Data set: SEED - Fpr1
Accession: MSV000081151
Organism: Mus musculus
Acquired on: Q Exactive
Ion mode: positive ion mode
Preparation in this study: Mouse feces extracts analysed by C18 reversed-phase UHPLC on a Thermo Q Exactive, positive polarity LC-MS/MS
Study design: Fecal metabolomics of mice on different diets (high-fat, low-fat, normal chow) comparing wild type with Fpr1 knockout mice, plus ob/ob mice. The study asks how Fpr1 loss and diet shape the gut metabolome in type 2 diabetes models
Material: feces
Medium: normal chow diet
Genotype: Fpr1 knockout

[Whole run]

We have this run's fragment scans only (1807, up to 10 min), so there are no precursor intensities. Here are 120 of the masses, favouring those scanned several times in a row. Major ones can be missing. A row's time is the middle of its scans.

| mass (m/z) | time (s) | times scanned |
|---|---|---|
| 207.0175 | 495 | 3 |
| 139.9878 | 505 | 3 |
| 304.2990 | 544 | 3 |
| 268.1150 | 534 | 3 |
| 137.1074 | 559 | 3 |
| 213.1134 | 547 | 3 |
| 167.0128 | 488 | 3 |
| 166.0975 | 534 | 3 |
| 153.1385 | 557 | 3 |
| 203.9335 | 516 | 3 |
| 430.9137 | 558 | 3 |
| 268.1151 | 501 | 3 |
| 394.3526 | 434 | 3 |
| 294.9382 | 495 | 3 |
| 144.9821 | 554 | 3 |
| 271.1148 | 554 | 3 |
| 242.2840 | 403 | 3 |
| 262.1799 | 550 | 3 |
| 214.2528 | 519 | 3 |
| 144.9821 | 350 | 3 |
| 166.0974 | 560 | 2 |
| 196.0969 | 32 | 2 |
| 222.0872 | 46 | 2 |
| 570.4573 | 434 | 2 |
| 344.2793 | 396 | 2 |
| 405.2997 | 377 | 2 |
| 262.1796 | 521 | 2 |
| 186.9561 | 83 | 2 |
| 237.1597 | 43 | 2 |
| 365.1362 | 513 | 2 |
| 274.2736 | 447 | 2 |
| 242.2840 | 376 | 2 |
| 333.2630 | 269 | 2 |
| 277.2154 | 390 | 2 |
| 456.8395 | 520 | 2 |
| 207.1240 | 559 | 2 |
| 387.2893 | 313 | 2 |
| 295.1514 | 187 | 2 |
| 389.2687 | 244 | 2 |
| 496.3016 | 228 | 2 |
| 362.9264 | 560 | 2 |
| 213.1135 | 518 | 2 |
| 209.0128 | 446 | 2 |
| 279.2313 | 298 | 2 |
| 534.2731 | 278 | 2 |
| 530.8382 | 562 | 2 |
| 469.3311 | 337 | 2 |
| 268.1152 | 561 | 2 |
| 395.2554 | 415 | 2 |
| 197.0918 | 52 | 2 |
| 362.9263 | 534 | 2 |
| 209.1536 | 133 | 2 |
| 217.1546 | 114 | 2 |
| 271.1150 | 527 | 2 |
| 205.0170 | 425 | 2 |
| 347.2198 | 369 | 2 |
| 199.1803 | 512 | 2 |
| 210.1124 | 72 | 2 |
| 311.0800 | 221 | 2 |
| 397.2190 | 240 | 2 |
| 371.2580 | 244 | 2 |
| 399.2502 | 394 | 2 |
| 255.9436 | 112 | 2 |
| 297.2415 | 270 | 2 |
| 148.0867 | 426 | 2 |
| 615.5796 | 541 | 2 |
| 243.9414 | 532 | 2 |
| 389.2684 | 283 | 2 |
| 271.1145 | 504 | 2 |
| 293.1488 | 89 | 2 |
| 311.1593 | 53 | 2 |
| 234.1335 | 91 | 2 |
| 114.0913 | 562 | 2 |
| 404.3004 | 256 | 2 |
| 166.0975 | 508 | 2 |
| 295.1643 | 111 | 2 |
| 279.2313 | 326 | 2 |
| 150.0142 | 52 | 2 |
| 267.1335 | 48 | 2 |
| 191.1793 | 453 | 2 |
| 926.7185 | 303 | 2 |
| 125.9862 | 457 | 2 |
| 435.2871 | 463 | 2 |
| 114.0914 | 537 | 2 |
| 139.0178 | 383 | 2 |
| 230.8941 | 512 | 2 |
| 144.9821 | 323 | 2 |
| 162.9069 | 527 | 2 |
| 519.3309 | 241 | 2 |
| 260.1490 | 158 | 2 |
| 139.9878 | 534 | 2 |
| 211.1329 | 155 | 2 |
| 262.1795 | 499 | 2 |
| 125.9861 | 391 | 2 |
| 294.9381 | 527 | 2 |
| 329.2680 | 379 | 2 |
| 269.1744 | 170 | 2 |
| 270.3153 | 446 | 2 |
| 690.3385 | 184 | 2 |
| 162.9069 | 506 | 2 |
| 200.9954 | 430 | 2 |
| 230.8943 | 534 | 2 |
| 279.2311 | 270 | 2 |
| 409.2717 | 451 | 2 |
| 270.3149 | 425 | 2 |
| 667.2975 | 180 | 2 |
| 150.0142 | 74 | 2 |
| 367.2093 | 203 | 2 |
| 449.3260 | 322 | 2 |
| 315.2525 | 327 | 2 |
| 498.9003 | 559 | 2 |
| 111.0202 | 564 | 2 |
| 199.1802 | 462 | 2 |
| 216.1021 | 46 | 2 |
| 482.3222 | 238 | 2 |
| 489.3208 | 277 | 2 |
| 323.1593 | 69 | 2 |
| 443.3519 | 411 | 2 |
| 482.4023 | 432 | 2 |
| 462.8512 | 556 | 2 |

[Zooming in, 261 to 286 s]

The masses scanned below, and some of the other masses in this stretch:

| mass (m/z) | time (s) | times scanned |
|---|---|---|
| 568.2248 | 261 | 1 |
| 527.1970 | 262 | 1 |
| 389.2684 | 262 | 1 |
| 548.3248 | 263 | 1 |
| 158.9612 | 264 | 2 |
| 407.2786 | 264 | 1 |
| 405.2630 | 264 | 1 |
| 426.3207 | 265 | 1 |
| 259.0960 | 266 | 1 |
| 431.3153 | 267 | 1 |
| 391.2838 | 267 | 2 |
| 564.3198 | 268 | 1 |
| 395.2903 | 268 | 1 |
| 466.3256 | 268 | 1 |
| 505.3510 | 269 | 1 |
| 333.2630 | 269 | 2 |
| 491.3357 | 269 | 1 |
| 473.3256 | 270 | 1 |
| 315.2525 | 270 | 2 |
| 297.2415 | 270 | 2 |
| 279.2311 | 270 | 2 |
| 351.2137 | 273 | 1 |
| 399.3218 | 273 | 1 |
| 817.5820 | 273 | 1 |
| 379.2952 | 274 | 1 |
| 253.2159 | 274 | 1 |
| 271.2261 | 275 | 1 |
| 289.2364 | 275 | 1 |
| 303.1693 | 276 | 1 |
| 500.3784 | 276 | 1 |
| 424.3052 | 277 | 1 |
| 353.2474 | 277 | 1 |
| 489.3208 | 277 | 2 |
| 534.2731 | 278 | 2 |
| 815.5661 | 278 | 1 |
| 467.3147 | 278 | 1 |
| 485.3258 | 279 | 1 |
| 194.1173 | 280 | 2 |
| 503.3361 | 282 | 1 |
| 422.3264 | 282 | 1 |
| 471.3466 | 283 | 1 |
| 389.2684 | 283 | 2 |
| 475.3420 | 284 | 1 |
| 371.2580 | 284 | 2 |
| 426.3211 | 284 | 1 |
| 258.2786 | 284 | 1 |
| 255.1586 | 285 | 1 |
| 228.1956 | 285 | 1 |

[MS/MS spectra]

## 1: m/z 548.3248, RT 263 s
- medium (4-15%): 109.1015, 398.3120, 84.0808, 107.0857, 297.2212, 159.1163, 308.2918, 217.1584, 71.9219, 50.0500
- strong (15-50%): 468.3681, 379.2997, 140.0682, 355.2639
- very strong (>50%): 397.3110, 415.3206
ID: The ion is C27H50NO8S+.

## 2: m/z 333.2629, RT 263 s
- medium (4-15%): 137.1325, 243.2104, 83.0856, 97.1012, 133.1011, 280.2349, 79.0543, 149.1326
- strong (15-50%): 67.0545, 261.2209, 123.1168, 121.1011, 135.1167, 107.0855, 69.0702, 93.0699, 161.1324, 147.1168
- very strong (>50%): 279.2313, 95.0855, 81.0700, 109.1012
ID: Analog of 13,14-dihydro Prostaglandin F1-alpha (CCCCCC(O)CCC1C(O)CC(O)C1CCCCCCC(=O)O); mass difference -26.0157, -C2H2. That gives C18H36O5 ([M+H]+). Likely change: C2H2 fewer. Treat the relationship as a lead only.
Assigned peaks: 67.0545 C5H7+ | 69.0702 C5H9+ | 79.0543 C6H7+ | 81.0700 C6H9+ | 83.0856 C6H11+ | 93.0699 C7H9+ | 95.0855 C7H11+ | 97.1012 C7H13+ | 107.0855 C8H11+ | 109.1012 C8H13+ | 121.1011 C9H13+ | 123.1168 C9H15+ | 133.1011 C10H13+ | 135.1167 C10H15+ | 137.1325 C10H17+ | 147.1168 C11H15+ | 149.1326 C11H17+ | 161.1324 C12H17+ | 243.2104 C18H27+ | 261.2209 C18H29O+ | 279.2313 C18H31O2+ (loss of 3 H2O)

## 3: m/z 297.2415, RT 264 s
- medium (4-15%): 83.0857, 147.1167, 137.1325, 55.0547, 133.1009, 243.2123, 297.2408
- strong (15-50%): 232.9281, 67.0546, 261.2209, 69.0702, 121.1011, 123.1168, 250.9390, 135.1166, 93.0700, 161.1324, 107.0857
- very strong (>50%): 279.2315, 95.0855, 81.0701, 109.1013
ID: Appears at about the same time as scan 2, and the two masses fit one molecule, C18H36O5, as [M+H]+ there and [M+H-2H2O]+ here. That would make the ion C18H33O3+.
Assigned peaks: 55.0547 C4H7+ | 67.0546 C5H7+ | 69.0702 C5H9+ | 81.0701 C6H9+ | 83.0857 C6H11+ | 93.0700 C7H9+ | 95.0855 C7H11+ | 107.0857 C8H11+ (loss of C10H22O3) | 109.1013 C8H13+ (loss of C10H20O3) | 121.1011 C9H13+ (loss of C9H20O3) | 123.1168 C9H15+ (loss of C9H18O3) | 133.1009 C10H13+ | 135.1166 C10H15+ (loss of C8H18O3) | 137.1325 C10H17+ (loss of C8H16O3) | 147.1167 C11H15+ | 161.1324 C12H17+ | 261.2209 C18H29O+ (loss of 2 H2O) | 279.2315 C18H31O2+ (loss of H2O) | 297.2408 C18H33O3+ (precursor)

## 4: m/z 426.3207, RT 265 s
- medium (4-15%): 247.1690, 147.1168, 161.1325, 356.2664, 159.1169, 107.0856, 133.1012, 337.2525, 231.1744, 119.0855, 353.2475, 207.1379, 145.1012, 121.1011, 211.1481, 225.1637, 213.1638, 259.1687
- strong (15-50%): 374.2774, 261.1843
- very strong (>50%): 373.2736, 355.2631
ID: Formula C24H40O5, ion [M+NH4]+. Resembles cholic acid (OC(=O)CCC(C)C1CCC2C3C(O)CC4CC(O)CCC4(C)C3CC(O)C12C) but not peak for peak; possibly an isomer.
Assigned peaks: 107.0856 C8H11+ | 119.0855 C9H11+ | 121.1011 C9H13+ | 133.1012 C10H13+ | 145.1012 C11H13+ | 147.1168 C11H15+ | 159.1169 C12H15+ | 161.1325 C12H17+ | 213.1638 C16H21+ | 337.2525 C24H33O+ | 355.2631 C24H35O2+ | 373.2736 C24H37O3+ (loss of 2 H2O + NH3)

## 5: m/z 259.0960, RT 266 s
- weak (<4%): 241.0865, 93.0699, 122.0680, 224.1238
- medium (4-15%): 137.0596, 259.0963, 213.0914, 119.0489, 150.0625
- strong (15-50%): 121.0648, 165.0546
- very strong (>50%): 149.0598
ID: Best structure, with high confidence: O-Desmethylangolensin, CC(C(=O)c1ccc(O)cc1O)c1ccc(O)cc1 (C15H14O4, [M+H]+).
Assigned peaks: 119.0489 C8H7O+ (loss of C7H8O3) | 121.0648 C8H9O+ (piece *C(C)c1ccc(O)cc1) | 137.0596 C8H9O2+ (loss of C7H6O2) | 149.0598 C9H9O2+ (piece *C(=O)C(C)c1ccc(O)cc1) | 165.0546 C9H9O3+ (piece *C(C)C(=O)c1ccc(O)cc1O) | 213.0914 C14H13O2+ (loss of CH2O2) | 259.0963 C15H15O4+ (precursor)
Candidates for C15H14O4 [M+H]+, with the chance of each: 0.97 O-Desmethylangolensin, CC(C(=O)c1ccc(O)cc1O)c1ccc(O)cc1 | 0.03 other

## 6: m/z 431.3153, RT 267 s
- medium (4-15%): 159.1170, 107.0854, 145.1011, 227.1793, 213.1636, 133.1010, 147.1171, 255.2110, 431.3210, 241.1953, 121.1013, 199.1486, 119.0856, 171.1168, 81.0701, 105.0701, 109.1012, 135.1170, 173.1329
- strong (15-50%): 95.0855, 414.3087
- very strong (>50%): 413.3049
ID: The ion is C27H43O4+. Likely class: Steroids and steroid derivatives.
Assigned peaks: 81.0701 C6H9+ | 95.0855 C7H11+ | 105.0701 C8H9+ | 107.0854 C8H11+ | 109.1012 C8H13+ | 119.0856 C9H11+ | 121.1013 C9H13+ | 133.1010 C10H13+ | 135.1170 C10H15+ | 145.1011 C11H13+ | 147.1171 C11H15+ | 159.1170 C12H15+ | 171.1168 C13H15+ | 173.1329 C13H17+ | 199.1486 C15H19+ | 213.1636 C16H21+ | 227.1793 C17H23+ | 241.1953 C18H25+ (loss of C9H18O4) | 255.2110 C19H27+ (loss of C8H16O4) | 413.3049 C27H41O3+ (loss of H2O)

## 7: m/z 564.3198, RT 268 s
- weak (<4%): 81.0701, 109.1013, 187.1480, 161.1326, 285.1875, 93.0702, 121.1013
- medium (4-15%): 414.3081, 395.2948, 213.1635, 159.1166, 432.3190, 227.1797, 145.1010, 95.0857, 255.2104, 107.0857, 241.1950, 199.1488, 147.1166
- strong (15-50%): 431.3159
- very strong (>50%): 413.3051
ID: Likely formula C27H46O9S ([M+NH4]+, ion C27H50NO9S+).

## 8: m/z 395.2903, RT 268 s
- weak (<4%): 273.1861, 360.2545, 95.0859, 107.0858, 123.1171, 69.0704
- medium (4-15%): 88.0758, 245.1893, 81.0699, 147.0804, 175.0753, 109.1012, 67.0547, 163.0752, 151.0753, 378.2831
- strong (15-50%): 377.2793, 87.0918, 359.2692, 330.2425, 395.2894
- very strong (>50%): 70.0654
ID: Likely formula C22H38N2O4 ([M+H]+, ion C22H39N2O4+).
Assigned peaks: 67.0547 C5H7+ | 70.0654 C4H8N+ | 81.0699 C6H9+ | 87.0918 C4H11N2+ | 88.0758 C4H10NO+ | 109.1012 C8H13+ | 147.0804 C10H11O+ | 151.0753 C9H11O2+ | 163.0752 C10H11O2+ | 175.0753 C11H11O2+ | 245.1893 C17H25O+ (loss of C5H14N2O3) | 330.2425 C21H32NO2+ | 359.2692 C22H35N2O2+ (loss of 2 H2O) | 377.2793 C22H37N2O3+ (loss of H2O) | 395.2894 C22H39N2O4+ (precursor)

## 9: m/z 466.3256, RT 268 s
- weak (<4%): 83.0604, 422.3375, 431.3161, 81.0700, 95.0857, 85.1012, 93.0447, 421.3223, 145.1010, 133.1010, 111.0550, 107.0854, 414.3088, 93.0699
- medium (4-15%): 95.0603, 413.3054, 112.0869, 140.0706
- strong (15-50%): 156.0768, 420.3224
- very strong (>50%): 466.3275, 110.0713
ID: The ion is C25H44N3O5+.
Assigned peaks: 83.0604 C4H7N2+ | 95.0603 C5H7N2+ | 110.0713 C5H8N3+ | 112.0869 C5H10N3+ | 140.0706 C7H10NO2+ | 156.0768 C6H10N3O2+ | 413.3054 C25H39N3O2+• | 420.3224 C24H42N3O3+ (loss of CH2O2) | 422.3375 C24H44N3O3+ (loss of CO2) | 466.3275 C25H44N3O5+ (precursor)

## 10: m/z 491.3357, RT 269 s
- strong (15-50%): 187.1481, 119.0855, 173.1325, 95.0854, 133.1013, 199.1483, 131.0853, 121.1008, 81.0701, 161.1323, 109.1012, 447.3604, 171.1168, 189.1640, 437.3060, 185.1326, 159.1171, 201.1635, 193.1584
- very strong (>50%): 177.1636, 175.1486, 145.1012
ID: Likely formula C29H46O6 ([M+H]+, ion C29H47O6+). Likely class: Prenol lipids.
Assigned peaks: 81.0701 C6H9+ | 95.0854 C7H11+ | 109.1012 C8H13+ | 119.0855 C9H11+ | 121.1008 C9H13+ | 131.0853 C10H11+ | 133.1013 C10H13+ | 145.1012 C11H13+ | 159.1171 C12H15+ | 161.1323 C12H17+ | 171.1168 C13H15+ | 173.1325 C13H17+ | 175.1486 C13H19+ | 177.1636 C13H21+ | 185.1326 C14H17+ | 187.1481 C14H19+ | 189.1640 C14H21+ | 193.1584 C13H21O+ | 199.1483 C15H19+ | 201.1635 C15H21+ | 437.3060 C29H41O3+ (loss of 3 H2O)

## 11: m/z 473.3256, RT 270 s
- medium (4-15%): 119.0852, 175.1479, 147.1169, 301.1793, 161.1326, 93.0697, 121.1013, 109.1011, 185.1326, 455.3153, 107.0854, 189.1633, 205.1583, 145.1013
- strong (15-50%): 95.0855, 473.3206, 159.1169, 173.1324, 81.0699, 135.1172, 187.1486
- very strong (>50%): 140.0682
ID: Best ion formula, uncertain: C29H45O5+.
Assigned peaks: 81.0699 C6H9+ | 93.0697 C7H9+ | 95.0855 C7H11+ | 107.0854 C8H11+ | 109.1011 C8H13+ | 119.0852 C9H11+ | 121.1013 C9H13+ | 135.1172 C10H15+ | 145.1013 C11H13+ | 147.1169 C11H15+ | 159.1169 C12H15+ | 161.1326 C12H17+ | 173.1324 C13H17+ | 175.1479 C13H19+ | 185.1326 C14H17+ | 187.1486 C14H19+ | 189.1633 C14H21+ | 205.1583 C14H21O+ | 301.1793 C19H25O3+ (loss of C10H20O2) | 455.3153 C29H43O4+ (loss of H2O) | 473.3206 C29H45O5+ (precursor)

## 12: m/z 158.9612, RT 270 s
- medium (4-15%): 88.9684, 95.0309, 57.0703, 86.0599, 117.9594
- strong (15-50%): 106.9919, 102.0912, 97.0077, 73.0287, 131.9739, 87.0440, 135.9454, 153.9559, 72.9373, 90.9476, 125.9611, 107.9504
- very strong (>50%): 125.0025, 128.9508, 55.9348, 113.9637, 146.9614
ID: Reads as inorganic or metal-containing ion.

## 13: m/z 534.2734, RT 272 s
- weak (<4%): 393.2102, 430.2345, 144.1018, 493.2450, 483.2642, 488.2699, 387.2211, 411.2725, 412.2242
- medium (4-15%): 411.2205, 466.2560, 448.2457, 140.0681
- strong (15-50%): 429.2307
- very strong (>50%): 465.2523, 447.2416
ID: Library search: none. Candidate ion formulas, none certain: C25H44NO9S+ 0.44.

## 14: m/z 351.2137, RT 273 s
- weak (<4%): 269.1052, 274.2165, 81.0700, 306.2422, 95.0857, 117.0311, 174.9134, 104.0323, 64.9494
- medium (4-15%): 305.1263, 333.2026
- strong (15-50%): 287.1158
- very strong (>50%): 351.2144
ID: Best ion formula, uncertain: C18H32NaO5+. This scan alone may not settle the call.

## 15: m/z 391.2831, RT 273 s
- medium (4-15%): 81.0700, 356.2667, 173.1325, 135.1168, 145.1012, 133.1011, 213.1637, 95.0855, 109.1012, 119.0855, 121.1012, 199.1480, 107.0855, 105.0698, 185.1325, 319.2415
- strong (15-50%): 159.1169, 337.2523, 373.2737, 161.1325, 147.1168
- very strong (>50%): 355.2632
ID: Likely formula C24H38O4 ([M+H]+, ion C24H39O4+).
Assigned peaks: 81.0700 C6H9+ | 95.0855 C7H11+ | 105.0698 C8H9+ | 107.0855 C8H11+ | 109.1012 C8H13+ | 119.0855 C9H11+ | 121.1012 C9H13+ | 133.1011 C10H13+ | 135.1168 C10H15+ | 145.1012 C11H13+ | 147.1168 C11H15+ | 159.1169 C12H15+ | 161.1325 C12H17+ | 173.1325 C13H17+ | 185.1325 C14H17+ | 199.1480 C15H19+ (loss of C9H20O4) | 213.1637 C16H21+ (loss of C8H18O4) | 319.2415 C24H31+ | 337.2523 C24H33O+ (loss of 3 H2O) | 355.2632 C24H35O2+ (loss of 2 H2O) | 373.2737 C24H37O3+ (loss of H2O)
Candidates for C24H38O4 [M+H]+, with the chance of each: 0.09 CC(CCC(=O)O)C1CCC2C3CC(=O)C4CC(O)CCC4(C)C3CCC12C | 0.05 3beta,7beta-Dihydroxychol-5-en-24-oic Acid, CC(CCC(=O)O)C1CCC2C3C(O)C=C4CC(O)CCC4(C)C3CCC12C | 0.86 other

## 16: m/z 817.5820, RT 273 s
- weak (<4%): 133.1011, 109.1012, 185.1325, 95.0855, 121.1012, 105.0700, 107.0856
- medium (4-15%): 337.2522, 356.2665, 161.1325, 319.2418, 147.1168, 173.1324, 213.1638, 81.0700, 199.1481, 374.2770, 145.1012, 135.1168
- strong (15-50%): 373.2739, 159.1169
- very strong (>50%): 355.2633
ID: The ion is C48H81O10+.
Assigned peaks: 81.0700 C6H9+ | 135.1168 C10H15+ | 145.1012 C11H13+ | 147.1168 C11H15+ | 159.1169 C12H15+ | 161.1325 C12H17+ | 173.1324 C13H17+ | 199.1481 C15H19+ | 213.1638 C16H21+ | 319.2418 C24H31+ | 337.2522 C24H33O+ | 355.2633 C24H35O2+ | 373.2739 C24H37O3+

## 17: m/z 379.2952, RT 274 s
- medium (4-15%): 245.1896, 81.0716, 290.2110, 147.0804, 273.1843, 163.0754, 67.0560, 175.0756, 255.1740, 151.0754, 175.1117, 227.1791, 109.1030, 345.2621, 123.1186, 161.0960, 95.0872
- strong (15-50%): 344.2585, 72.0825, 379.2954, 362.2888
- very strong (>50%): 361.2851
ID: Likely formula C22H38N2O3 ([M+H]+, ion C22H39N2O3+).
Assigned peaks: 147.0804 C10H11O+ | 151.0754 C9H11O2+ | 161.0960 C11H13O+ | 163.0754 C10H11O2+ | 175.0756 C11H11O2+ | 175.1117 C12H15O+ | 245.1896 C17H25O+ (loss of C5H14N2O2) | 290.2110 C18H28NO2+ (loss of C4H11NO) | 344.2585 C22H34NO2+ (loss of H2O + NH3) | 361.2851 C22H37N2O2+ (loss of H2O) | 379.2954 C22H39N2O3+ (precursor)

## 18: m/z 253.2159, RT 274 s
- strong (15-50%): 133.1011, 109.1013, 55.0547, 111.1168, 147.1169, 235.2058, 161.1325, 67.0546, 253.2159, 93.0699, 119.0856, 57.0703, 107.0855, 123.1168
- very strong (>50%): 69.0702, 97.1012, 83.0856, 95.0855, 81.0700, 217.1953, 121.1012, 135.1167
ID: The ion is C16H29O2+. Likely class: Fatty Acyls.
Assigned peaks: 55.0547 C4H7+ (loss of C12H22O2) | 57.0703 C4H9+ (loss of C12H20O2) | 67.0546 C5H7+ (loss of C11H22O2) | 69.0702 C5H9+ (loss of C11H20O2) | 81.0700 C6H9+ (loss of C10H20O2) | 83.0856 C6H11+ (loss of C10H18O2) | 93.0699 C7H9+ (loss of C9H20O2) | 95.0855 C7H11+ (loss of C9H18O2) | 97.1012 C7H13+ (loss of C9H16O2) | 107.0855 C8H11+ (loss of C8H18O2) | 109.1013 C8H13+ (loss of C8H16O2) | 111.1168 C8H15+ (loss of C8H14O2) | 119.0856 C9H11+ | 121.1012 C9H13+ (loss of C7H16O2) | 123.1168 C9H15+ (loss of C7H14O2) | 133.1011 C10H13+ | 135.1167 C10H15+ (loss of C6H14O2) | 217.1953 C16H25+ (loss of 2 H2O) | 235.2058 C16H27O+ (loss of H2O) | 253.2159 C16H29O2+ (precursor)

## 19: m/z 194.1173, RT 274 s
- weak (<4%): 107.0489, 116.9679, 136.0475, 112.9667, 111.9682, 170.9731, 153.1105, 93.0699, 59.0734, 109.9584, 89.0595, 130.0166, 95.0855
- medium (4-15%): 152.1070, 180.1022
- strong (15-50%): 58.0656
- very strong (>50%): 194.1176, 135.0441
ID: [M]+ of C11H16NO2; best candidate, uncertain: (4-carboxyphenyl)methyl-trimethylazanium, C[N+](C)(C)Cc1ccc(C(=O)O)cc1.
Assigned peaks: 58.0656 C3H8N+ (loss of C8H8O2) | 107.0489 C7H7O+ (loss of C4H9NO) | 135.0441 C8H7O2+ (loss of C3H9N) | 152.1070 C9H14NO+ (loss of C2H2O) | 180.1022 C10H14NO2+ (loss of CH2) | 194.1176 C11H16NO2+ (precursor)
Candidates for C11H16NO2 [M]+, with the chance of each: 0.55 (4-carboxyphenyl)methyl-trimethylazanium, C[N+](C)(C)Cc1ccc(C(=O)O)cc1 | 0.06 (3-carboxyphenyl)methyl-trimethylazanium, C[N+](C)(C)Cc1cccc(C(=O)O)c1 | 0.39 other

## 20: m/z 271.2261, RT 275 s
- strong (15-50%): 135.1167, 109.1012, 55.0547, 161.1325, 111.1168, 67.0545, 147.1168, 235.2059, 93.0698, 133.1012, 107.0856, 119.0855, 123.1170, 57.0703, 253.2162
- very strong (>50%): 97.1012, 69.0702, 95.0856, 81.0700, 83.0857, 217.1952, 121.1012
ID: The ion is C16H31O3+.
Assigned peaks: 55.0547 C4H7+ | 57.0703 C4H9+ | 67.0545 C5H7+ | 69.0702 C5H9+ | 81.0700 C6H9+ (loss of C10H22O3) | 83.0857 C6H11+ (loss of C10H20O3) | 93.0698 C7H9+ | 95.0856 C7H11+ (loss of C9H20O3) | 97.1012 C7H13+ (loss of C9H18O3) | 107.0856 C8H11+ | 109.1012 C8H13+ (loss of C8H18O3) | 111.1168 C8H15+ (loss of C8H16O3) | 119.0855 C9H11+ | 121.1012 C9H13+ | 123.1170 C9H15+ (loss of C7H16O3) | 133.1012 C10H13+ | 135.1167 C10H15+ | 147.1168 C11H15+ | 217.1952 C16H25+ (loss of 3 H2O) | 235.2059 C16H27O+ (loss of 2 H2O) | 253.2162 C16H29O2+ (loss of H2O)

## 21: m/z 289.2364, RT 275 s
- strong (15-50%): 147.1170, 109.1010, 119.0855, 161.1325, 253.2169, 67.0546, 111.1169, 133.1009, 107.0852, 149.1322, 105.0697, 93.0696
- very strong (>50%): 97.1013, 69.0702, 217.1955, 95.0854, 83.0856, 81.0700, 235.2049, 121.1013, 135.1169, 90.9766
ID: Likely formula C16H32O4 ([M+H]+, ion C16H33O4+).
Assigned peaks: 67.0546 C5H7+ | 69.0702 C5H9+ | 81.0700 C6H9+ | 83.0856 C6H11+ | 93.0696 C7H9+ | 95.0854 C7H11+ | 97.1013 C7H13+ (loss of C9H20O4) | 105.0697 C8H9+ | 107.0852 C8H11+ | 109.1010 C8H13+ | 111.1169 C8H15+ (loss of C8H18O4) | 119.0855 C9H11+ | 121.1013 C9H13+ | 133.1009 C10H13+ | 135.1169 C10H15+ | 147.1170 C11H15+ | 149.1322 C11H17+ | 217.1955 C16H25+ | 235.2049 C16H27O+ (loss of 3 H2O) | 253.2169 C16H29O2+ (loss of 2 H2O)
Candidates for C16H32O4 [M+H]+, with the chance of each: 0.13 10,16-dihydroxyhexadecanoic acid, O=C(O)CCCCCCCCC(O)CCCCCCO | 0.05 9,16-dihydroxy-palmitic acid, O=C(O)CCCCCCCC(O)CCCCCCCO | 0.03 11,16-dihydroxyhexadecanoic acid, O=C(O)CCCCCCCCCC(O)CCCCCO | 0.79 other

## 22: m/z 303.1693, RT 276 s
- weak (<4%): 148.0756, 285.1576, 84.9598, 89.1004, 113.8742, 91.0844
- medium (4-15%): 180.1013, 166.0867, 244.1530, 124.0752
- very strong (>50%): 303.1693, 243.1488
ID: Tentatively CCC1=C(C)C(=O)NC1=Cc1[nH]c(C)c(CCC(=O)O)c1C or a related isomer (C17H22N2O3, [M+H]+).
Assigned peaks: 124.0752 C7H10NO+ (loss of C10H13NO2) | 166.0867 C9H12NO2+ (loss of C8H11NO) | 180.1013 C10H14NO2+ (loss of C7H9NO) | 243.1488 C15H19N2O+ (loss of C2H4O2) | 303.1693 C17H23N2O3+ (precursor)
Candidates for C17H22N2O3 [M+H]+, with the chance of each: 0.29 CCC1=C(C)C(=O)NC1=Cc1[nH]c(C)c(CCC(=O)O)c1C | 0.05 CCC1=C(CC)C(=Cc2[nH]cc(CCC(=O)O)c2C)NC1=O | 0.04 CCC1=C(C)C(=O)NC1=Cc1cc(C)c(CCCC(=O)O)[nH]1 | 0.62 other

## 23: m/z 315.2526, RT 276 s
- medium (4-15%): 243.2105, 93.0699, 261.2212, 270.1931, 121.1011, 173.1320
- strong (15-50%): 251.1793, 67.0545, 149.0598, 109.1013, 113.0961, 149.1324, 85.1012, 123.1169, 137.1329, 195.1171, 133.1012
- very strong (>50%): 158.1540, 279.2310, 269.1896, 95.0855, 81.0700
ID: The ion is C18H35O4+.
Assigned peaks: 67.0545 C5H7+ | 81.0700 C6H9+ | 85.1012 C6H13+ | 93.0699 C7H9+ | 95.0855 C7H11+ | 109.1013 C8H13+ | 113.0961 C7H13O+ | 121.1011 C9H13+ | 123.1169 C9H15+ (loss of C9H20O4) | 133.1012 C10H13+ | 137.1329 C10H17+ (loss of C8H18O4) | 149.1324 C11H17+ | 173.1320 C13H17+ | 243.2105 C18H27+ | 261.2212 C18H29O+ (loss of 3 H2O) | 279.2310 C18H31O2+ (loss of 2 H2O)

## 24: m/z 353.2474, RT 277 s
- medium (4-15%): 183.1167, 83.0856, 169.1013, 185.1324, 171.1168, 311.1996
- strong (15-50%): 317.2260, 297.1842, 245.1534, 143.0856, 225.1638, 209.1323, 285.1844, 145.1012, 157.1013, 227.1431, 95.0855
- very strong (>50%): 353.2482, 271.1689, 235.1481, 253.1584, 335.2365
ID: The ion is C24H33O2+. Likely class: Steroids and steroid derivatives.
Assigned peaks: 83.0856 C6H11+ | 95.0855 C7H11+ | 143.0856 C11H11+ | 145.1012 C11H13+ | 157.1013 C12H13+ (loss of C12H20O2) | 169.1013 C13H13+ (loss of C11H20O2) | 171.1168 C13H15+ (loss of C11H18O2) | 183.1167 C14H15+ (loss of C10H18O2) | 185.1324 C14H17+ (loss of C10H16O2) | 209.1323 C16H17+ (loss of C8H16O2) | 225.1638 C17H21+ (loss of C7H12O2) | 227.1431 C16H19O+ (loss of C8H14O) | 235.1481 C18H19+ (loss of C6H14O2) | 245.1534 C16H21O2+ (loss of C8H12) | 253.1584 C18H21O+ (loss of C6H12O) | 271.1689 C18H23O2+ (loss of C6H10) | 285.1844 C19H25O2+ (loss of C5H8) | 297.1842 C20H25O2+ (loss of C4H8) | 311.1996 C21H27O2+ (loss of C3H6) | 317.2260 C24H29+ (loss of 2 H2O) | 335.2365 C24H31O+ (loss of H2O) | 353.2482 C24H33O2+ (precursor)

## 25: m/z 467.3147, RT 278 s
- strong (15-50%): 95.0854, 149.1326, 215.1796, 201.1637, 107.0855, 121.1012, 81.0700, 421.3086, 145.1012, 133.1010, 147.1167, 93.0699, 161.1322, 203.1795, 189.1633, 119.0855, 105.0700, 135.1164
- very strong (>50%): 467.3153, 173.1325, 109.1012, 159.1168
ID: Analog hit: enoxolone | CC1(C(=O)O)CCC2(C)CCC3(C)C(=CC(=O)C4C5(C)CCC(O)C(C)(C)C5CCC43C)C2C1 | [M+H-H2O]+ | delta +13.9793 | +O -H2. Ion formula C30H43O4+. The link is tentative.
Assigned peaks: 81.0700 C6H9+ | 93.0699 C7H9+ | 95.0854 C7H11+ | 105.0700 C8H9+ | 107.0855 C8H11+ | 109.1012 C8H13+ | 119.0855 C9H11+ | 121.1012 C9H13+ | 133.1010 C10H13+ | 135.1164 C10H15+ | 145.1012 C11H13+ | 147.1167 C11H15+ | 149.1326 C11H17+ | 159.1168 C12H15+ | 161.1322 C12H17+ | 173.1325 C13H17+ | 189.1633 C14H21+ | 201.1637 C15H21+ | 421.3086 C29H41O2+ (loss of CH2O2) | 467.3153 C30H43O4+ (precursor)

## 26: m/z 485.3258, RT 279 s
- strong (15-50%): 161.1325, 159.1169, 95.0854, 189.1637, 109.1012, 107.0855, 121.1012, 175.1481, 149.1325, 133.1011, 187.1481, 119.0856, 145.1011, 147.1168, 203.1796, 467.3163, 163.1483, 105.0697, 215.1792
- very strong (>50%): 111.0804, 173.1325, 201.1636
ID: The ion is C30H45O5+.
Assigned peaks: 95.0854 C7H11+ | 105.0697 C8H9+ | 107.0855 C8H11+ | 109.1012 C8H13+ | 111.0804 C7H11O+ | 119.0856 C9H11+ | 121.1012 C9H13+ | 133.1011 C10H13+ | 145.1011 C11H13+ | 147.1168 C11H15+ | 149.1325 C11H17+ | 159.1169 C12H15+ | 161.1325 C12H17+ | 163.1483 C12H19+ | 173.1325 C13H17+ | 175.1481 C13H19+ | 187.1481 C14H19+ | 189.1637 C14H21+ | 201.1636 C15H21+ | 203.1796 C15H23+ | 215.1792 C16H23+ | 467.3163 C30H43O4+ (loss of H2O)

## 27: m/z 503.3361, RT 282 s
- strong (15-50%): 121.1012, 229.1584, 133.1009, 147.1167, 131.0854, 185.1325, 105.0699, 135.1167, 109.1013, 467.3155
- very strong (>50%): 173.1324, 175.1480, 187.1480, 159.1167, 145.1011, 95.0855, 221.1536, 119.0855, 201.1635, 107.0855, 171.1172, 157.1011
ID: Tentative: ilexgeninA (C30H46O6, [M+H]+), CC1CCC2(C(=O)O)CCC3(C)C(=CCC4C5(C)CCC(O)C(C)(C(=O)O)C5CCC43C)C2C1(C)O, or a close isomer.
Assigned peaks: 95.0855 C7H11+ | 105.0699 C8H9+ | 107.0855 C8H11+ | 109.1013 C8H13+ | 119.0855 C9H11+ | 121.1012 C9H13+ | 131.0854 C10H11+ | 133.1009 C10H13+ | 135.1167 C10H15+ | 145.1011 C11H13+ | 147.1167 C11H15+ | 157.1011 C12H13+ | 159.1167 C12H15+ | 171.1172 C13H15+ | 173.1324 C13H17+ | 175.1480 C13H19+ | 185.1325 C14H17+ | 187.1480 C14H19+ | 201.1635 C15H21+ | 221.1536 C14H21O2+ | 467.3155 C30H43O4+ (loss of 2 H2O)

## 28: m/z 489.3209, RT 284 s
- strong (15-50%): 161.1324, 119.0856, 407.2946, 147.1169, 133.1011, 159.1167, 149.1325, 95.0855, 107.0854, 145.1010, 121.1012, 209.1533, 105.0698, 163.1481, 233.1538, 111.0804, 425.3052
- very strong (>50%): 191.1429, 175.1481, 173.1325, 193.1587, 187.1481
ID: Likely formula C29H44O6 ([M+H]+, ion C29H45O6+).
Assigned peaks: 95.0855 C7H11+ | 105.0698 C8H9+ | 107.0854 C8H11+ | 111.0804 C7H11O+ | 119.0856 C9H11+ | 121.1012 C9H13+ | 133.1011 C10H13+ | 145.1010 C11H13+ | 147.1169 C11H15+ | 149.1325 C11H17+ | 159.1167 C12H15+ | 161.1324 C12H17+ | 163.1481 C12H19+ | 173.1325 C13H17+ | 175.1481 C13H19+ | 187.1481 C14H19+ | 191.1429 C13H19O+ | 193.1587 C13H21O+ | 209.1533 C13H21O2+ | 233.1538 C15H21O2+ | 407.2946 C28H39O2+ | 425.3052 C28H41O3+ (loss of CH2O2 + H2O)
Candidates for C29H44O6 [M+H]+, with the chance of each: 0.16 CC1(C)CCC2(C(=O)O)CCC3=C(CCC4C3(C)CCC3C4(C)CC(O)C(O)C3(C)C(=O)O)C2C1 | 0.84 other

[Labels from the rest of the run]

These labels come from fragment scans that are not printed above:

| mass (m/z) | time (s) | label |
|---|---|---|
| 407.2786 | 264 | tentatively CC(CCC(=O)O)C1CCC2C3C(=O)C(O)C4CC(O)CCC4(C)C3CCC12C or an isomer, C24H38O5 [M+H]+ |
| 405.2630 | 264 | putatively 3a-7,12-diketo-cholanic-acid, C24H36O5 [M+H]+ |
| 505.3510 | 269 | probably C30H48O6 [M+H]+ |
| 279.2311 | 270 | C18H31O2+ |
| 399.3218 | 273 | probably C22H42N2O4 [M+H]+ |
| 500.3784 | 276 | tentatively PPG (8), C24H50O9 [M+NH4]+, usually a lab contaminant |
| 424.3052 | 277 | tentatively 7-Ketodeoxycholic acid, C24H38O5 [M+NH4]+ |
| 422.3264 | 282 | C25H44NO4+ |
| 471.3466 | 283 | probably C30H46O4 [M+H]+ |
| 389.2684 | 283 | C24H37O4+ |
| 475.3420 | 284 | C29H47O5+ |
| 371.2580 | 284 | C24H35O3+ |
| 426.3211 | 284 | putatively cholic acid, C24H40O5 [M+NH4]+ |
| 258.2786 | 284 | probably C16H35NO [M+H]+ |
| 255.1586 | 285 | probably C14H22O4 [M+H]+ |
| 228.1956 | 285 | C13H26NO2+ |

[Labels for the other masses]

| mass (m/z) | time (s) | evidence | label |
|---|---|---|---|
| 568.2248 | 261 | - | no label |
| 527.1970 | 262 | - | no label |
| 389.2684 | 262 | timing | probably [M+H-H2O]+ of the molecule that gives 407.2786 (C24H38O5) |
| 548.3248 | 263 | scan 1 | probably C27H50NO8S+ |
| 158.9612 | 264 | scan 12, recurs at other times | probably an inorganic or metal-containing ion (perhaps background, or a peak's tail) |
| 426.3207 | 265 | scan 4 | tentatively cholic acid or an isomer, C24H40O5 [M+NH4]+ |
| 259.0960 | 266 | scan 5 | O-Desmethylangolensin, C15H14O4 [M+H]+ |
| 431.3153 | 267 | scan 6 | C27H43O4+ |
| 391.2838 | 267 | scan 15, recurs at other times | probably C24H38O4 [M+H]+ (perhaps background, or a peak's tail) |
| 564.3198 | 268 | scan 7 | probably C27H46O9S [M+NH4]+ |
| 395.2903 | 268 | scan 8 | probably C22H38N2O4 [M+H]+ |
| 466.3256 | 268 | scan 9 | C25H44N3O5+ |
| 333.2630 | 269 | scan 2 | probably C18H36O5 [M+H]+ |
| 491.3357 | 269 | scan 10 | probably C29H46O6 [M+H]+ |
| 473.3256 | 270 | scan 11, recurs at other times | tentatively C29H45O5+ (perhaps background, or a peak's tail) |
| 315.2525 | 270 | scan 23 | C18H35O4+ |
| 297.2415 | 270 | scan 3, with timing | probably [M+H-2H2O]+ of the molecule that gives 333.2630 (C18H36O5) |
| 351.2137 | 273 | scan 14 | tentatively C18H32NaO5+ |
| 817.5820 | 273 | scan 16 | C48H81O10+ |
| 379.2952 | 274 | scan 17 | probably C22H38N2O3 [M+H]+ |
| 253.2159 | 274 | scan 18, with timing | probably [M+H-2H2O]+ of the molecule that gives 289.2364 (C16H32O4) |
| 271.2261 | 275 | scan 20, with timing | probably [M+H-H2O]+ of the molecule that gives 289.2364 (C16H32O4) |
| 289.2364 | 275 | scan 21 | probably C16H32O4 [M+H]+ |
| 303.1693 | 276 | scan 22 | tentatively CCC1=C(C)C(=O)NC1=Cc1[nH]c(C)c(CCC(=O)O)c1C or an isomer, C17H22N2O3 [M+H]+ |
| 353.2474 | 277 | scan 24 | C24H33O2+ |
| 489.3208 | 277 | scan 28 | probably C29H44O6 [M+H]+ |
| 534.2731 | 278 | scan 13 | no label |
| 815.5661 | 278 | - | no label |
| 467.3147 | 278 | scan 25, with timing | probably [M+H-2H2O]+ of the molecule that gives 503.3361 (tentatively ilexgeninA or an isomer) |
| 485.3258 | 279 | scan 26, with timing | probably [M+H-H2O]+ of the molecule that gives 503.3361 (tentatively ilexgeninA or an isomer) |
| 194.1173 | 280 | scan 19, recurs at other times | tentatively (4-carboxyphenyl)methyl-trimethylazanium, C11H16NO2 [M]+, usually a lab contaminant (perhaps background, or a peak's tail) |
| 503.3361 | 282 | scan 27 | tentatively ilexgeninA or an isomer, C30H46O6 [M+H]+ |

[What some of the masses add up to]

- At 264 s, 2 masses probably come from one molecule, tentatively CC(CCC(=O)O)C1CCC2C3C(=O)C(O)C4CC(O)CCC4(C)C3CCC12C or an isomer (C24H38O5): 407.2786 [M+H]+ and 389.2684 [M+H-H2O]+.
- At 269 s, 2 masses probably come from one molecule, C18H36O5: 333.2630 [M+H]+ and 297.2415 [M+H-2H2O]+.
- At 275 s, 3 masses probably come from one molecule, C16H32O4: 289.2364 [M+H]+, 271.2261 [M+H-H2O]+ and 253.2159 [M+H-2H2O]+.
- At 282 s, 3 masses probably come from one molecule, tentatively ilexgeninA or an isomer (C30H46O6): 503.3361 [M+H]+, 485.3258 [M+H-H2O]+ and 467.3147 [M+H-2H2O]+.